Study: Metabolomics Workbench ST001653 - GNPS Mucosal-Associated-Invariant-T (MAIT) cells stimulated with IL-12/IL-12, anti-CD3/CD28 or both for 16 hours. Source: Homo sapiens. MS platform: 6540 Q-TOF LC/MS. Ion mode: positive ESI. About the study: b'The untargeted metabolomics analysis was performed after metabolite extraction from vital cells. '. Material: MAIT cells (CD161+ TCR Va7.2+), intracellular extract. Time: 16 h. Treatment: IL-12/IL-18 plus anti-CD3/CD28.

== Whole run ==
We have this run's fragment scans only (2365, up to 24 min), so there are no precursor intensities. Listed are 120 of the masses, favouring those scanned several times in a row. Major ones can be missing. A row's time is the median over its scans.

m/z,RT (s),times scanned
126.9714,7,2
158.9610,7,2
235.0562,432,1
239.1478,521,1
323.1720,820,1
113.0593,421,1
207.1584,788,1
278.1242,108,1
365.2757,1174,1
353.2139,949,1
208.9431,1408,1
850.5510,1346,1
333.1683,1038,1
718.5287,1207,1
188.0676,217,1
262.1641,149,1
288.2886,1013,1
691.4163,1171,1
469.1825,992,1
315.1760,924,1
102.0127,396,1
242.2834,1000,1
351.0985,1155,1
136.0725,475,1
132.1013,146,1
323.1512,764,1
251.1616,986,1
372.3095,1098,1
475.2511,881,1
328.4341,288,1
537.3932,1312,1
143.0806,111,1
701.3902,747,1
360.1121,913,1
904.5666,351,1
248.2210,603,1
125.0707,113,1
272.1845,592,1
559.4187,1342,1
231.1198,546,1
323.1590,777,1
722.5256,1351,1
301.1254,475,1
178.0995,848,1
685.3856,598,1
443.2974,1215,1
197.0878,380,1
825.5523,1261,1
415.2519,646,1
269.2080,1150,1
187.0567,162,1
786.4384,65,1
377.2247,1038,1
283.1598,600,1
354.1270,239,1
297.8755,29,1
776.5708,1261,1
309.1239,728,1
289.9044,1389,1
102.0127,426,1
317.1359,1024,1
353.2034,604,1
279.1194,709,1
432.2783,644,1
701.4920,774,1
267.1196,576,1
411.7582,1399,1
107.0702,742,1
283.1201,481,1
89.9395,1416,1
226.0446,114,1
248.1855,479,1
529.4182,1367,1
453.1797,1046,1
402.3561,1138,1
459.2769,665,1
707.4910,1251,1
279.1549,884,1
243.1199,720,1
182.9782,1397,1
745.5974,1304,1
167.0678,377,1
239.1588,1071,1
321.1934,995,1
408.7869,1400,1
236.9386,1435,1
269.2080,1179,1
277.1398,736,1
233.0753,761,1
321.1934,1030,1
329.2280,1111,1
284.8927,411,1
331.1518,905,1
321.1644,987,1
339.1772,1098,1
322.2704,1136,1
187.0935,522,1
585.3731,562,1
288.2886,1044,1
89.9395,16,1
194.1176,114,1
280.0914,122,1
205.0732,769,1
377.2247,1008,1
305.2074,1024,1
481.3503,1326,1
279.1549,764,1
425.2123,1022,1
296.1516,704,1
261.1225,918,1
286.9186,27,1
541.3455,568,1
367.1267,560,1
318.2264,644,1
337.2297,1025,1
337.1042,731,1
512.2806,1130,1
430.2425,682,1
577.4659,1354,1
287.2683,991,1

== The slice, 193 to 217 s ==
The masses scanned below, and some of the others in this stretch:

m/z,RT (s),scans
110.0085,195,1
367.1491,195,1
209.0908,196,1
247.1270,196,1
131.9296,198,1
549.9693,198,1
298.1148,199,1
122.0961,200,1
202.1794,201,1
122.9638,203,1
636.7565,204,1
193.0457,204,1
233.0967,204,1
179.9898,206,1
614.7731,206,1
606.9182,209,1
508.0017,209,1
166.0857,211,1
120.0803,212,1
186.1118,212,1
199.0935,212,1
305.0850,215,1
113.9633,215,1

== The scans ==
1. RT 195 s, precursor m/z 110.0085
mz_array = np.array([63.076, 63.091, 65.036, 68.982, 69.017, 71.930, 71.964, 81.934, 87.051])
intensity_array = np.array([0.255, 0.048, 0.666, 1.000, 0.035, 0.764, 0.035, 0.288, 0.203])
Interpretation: Reads as inorganic or metal-containing ion. Estimated probability 0.80.

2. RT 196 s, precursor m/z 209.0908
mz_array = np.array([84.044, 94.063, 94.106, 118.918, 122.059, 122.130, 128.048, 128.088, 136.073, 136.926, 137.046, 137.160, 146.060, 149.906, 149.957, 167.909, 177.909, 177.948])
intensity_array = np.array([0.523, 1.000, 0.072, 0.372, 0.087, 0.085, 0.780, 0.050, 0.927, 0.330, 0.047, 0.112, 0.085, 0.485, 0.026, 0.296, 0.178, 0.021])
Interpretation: Ion formula C10H13N2O3+; adduct and structure open. This scan alone may not settle the call. Some main peaks are unassigned, so the spectrum may be mixed.

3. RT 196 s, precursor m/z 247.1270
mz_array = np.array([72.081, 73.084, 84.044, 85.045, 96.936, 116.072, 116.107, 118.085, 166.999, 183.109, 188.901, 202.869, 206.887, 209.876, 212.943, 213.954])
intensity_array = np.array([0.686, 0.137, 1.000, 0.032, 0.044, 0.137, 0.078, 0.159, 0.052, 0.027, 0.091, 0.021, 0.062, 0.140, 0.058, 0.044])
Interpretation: Tentatively Val-Glu, CC(C)C(N)C(=O)NC(CCC(=O)O)C(=O)O or a related isomer (C10H18N2O5, [M+H]+). This scan alone may not settle the call. Estimated probability 0.67.
Fragment ions: 118.085 C5H12NO2+ (C5H7NO3 lost); 116.107 C6H14NO+ (C4H5NO4 lost); 84.044 C4H6NO+ (C6H13NO4 lost); 72.081 C4H10N+ (C6H9NO5 lost)
Ranked candidates for C10H18N2O5 [M+H]+: Val-Glu, CC(C)C(N)C(=O)NC(CCC(=O)O)C(=O)O, p=0.31; gamma-glutamylvaline, CC(C)C(NC(=O)CCC(N)C(=O)O)C(=O)O, p=0.21; other, p=0.48

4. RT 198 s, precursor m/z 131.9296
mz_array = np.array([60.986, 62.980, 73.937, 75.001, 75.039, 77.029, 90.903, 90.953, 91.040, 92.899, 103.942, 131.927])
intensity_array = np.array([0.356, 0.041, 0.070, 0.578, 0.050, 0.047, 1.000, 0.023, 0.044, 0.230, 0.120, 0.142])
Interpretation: Reads as inorganic or metal-containing ion. Estimated probability 0.80.

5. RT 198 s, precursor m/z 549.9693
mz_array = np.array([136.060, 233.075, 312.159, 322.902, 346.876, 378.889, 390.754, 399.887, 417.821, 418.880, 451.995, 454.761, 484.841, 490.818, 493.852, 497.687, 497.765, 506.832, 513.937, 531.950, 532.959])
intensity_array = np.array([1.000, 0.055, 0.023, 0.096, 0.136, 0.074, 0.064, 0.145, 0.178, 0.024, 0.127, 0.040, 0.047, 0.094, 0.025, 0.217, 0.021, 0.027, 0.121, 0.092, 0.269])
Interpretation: Reads as inorganic or metal-containing ion. Estimated probability 0.65.

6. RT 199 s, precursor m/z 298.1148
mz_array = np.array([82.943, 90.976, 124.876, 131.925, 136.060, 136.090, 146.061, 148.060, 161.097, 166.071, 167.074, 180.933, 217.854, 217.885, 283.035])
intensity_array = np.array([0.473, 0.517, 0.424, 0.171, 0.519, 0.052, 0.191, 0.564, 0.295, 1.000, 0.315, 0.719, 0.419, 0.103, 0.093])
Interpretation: Ion formula C11H16N5O5+; adduct and structure open. Some main peaks are unassigned, so the spectrum may be mixed.

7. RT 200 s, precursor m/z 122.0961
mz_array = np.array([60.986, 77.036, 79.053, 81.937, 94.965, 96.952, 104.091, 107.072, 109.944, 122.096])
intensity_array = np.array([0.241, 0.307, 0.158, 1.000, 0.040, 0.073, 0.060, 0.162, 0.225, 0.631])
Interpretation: Ion formula probably C8H12N+. This scan alone may not settle the call. Some main peaks are unassigned, so the spectrum may be mixed.

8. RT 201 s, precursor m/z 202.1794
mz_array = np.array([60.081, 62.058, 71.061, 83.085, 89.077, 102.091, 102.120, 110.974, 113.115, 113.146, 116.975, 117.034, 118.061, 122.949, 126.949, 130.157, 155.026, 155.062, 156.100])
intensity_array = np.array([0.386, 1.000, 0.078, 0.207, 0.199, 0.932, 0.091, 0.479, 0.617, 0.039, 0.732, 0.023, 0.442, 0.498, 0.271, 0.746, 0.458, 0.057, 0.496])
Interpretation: Ion formula probably C11H24NO2+. This scan alone may not settle the call. Some main peaks are unassigned, so the spectrum may be mixed.

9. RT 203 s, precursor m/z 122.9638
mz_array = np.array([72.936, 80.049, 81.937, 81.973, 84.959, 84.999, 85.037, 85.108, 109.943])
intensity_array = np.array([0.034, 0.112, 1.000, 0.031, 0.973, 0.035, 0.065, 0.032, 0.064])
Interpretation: Reads as inorganic or metal-containing ion. Estimated probability 0.80.

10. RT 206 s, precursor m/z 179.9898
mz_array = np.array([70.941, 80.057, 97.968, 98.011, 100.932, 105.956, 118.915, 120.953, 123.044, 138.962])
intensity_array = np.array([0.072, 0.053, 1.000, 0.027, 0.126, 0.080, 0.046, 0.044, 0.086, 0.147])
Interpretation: Reads as inorganic or metal-containing ion. Estimated probability 0.80.

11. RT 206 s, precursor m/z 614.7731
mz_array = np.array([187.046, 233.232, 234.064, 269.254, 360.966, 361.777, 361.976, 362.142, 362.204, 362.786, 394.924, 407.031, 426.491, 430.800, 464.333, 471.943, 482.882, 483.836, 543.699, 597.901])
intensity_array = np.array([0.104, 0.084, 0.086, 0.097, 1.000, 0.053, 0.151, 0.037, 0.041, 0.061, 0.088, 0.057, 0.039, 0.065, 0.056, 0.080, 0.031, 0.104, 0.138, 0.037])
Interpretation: Reads as inorganic or metal-containing ion. Estimated probability 0.65.

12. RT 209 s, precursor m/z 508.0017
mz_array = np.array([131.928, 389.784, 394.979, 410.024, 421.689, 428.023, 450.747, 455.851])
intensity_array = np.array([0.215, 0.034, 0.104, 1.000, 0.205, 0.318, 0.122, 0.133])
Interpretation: Ion formula C10H17N5O13P3+; adduct and structure open. Estimated probability 0.95.
Fragment ions: 410.024 C10H14N5O9P2+ (H3PO4 lost)

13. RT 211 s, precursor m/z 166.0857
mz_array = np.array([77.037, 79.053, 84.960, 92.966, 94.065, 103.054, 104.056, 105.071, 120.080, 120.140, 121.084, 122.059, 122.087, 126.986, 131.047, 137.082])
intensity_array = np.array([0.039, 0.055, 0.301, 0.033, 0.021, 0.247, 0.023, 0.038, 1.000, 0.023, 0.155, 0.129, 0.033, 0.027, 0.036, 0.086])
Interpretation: Ion C9H12NO2+, likely [M+H]+ of C9H11NO2; structure open. Estimated probability 0.95.
Fragment ions: 122.059 C7H8NO+ (C2H4O lost); 120.080 C8H10N+ (CH2O2 lost); 103.054 C8H7+ (CH5NO2 lost)
Ranked candidates for C9H11NO2 [M+H]+: Phenylalanine, NC(Cc1ccccc1)C(=O)O, p=0.40; other, p=0.60

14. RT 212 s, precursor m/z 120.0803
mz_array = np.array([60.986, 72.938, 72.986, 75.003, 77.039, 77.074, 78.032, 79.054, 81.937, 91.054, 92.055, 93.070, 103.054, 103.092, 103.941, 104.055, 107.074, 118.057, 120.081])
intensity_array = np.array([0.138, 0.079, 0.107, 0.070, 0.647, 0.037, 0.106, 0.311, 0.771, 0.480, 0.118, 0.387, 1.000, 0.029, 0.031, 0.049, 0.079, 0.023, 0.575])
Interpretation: Ion formula C8H10N+; adduct and structure open. Estimated probability 1.00.
Fragment ions: 120.081 C8H10N+ precursor; 103.054 C8H7+ (NH3 lost); 93.070 C7H9+ (HCN lost); 91.054 C7H7+ (CH3N lost); 79.054 C6H7+ (C2H3N lost); 77.039 C6H5+ (C2H5N lost)

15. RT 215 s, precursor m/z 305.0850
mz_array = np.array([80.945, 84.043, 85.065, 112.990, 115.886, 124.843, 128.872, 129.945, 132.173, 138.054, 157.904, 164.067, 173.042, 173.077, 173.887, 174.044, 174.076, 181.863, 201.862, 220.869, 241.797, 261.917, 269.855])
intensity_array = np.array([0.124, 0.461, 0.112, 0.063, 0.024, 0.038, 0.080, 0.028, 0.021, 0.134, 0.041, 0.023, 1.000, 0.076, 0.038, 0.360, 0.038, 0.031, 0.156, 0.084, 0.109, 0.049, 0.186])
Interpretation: Mass differences fit C5H8O4 to 173.042.

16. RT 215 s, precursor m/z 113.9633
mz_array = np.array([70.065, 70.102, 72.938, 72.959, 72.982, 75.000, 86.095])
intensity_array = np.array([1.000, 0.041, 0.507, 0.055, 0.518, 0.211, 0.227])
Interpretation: Reads as inorganic or metal-containing ion. This scan alone may not settle the call. Estimated probability 0.62.

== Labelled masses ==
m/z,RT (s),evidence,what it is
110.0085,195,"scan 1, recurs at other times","probably an inorganic or metal-containing ion (perhaps background, or a peak's tail)"
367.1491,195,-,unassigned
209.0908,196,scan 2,probably C10H13N2O3+ (the spectrum may be mixed)
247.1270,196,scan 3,"tentatively Val-Glu or an isomer, C10H18N2O5 [M+H]+"
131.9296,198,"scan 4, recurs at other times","probably an inorganic or metal-containing ion (perhaps background, or a peak's tail)"
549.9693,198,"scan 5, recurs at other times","probably an inorganic or metal-containing ion (perhaps background, or a peak's tail)"
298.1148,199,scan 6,probably C11H16N5O5+ (the spectrum may be mixed)
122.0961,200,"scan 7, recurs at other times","tentatively C8H12N+ (the spectrum may be mixed) (perhaps background, or a peak's tail)"
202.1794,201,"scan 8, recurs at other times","tentatively C11H24NO2+ (the spectrum may be mixed) (perhaps background, or a peak's tail)"
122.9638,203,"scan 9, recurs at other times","probably an inorganic or metal-containing ion (perhaps background, or a peak's tail)"
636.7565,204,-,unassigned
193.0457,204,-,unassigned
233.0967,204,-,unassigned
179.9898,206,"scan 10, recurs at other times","probably an inorganic or metal-containing ion (perhaps background, or a peak's tail)"
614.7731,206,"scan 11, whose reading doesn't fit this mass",unassigned
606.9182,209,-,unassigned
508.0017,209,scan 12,C10H17N5O13P3+
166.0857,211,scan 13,probably C9H11NO2 [M+H]+
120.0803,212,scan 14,C8H10N+
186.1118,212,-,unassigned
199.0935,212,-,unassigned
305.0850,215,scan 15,unassigned
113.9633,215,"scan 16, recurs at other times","probably an inorganic or metal-containing ion (perhaps background, or a peak's tail)"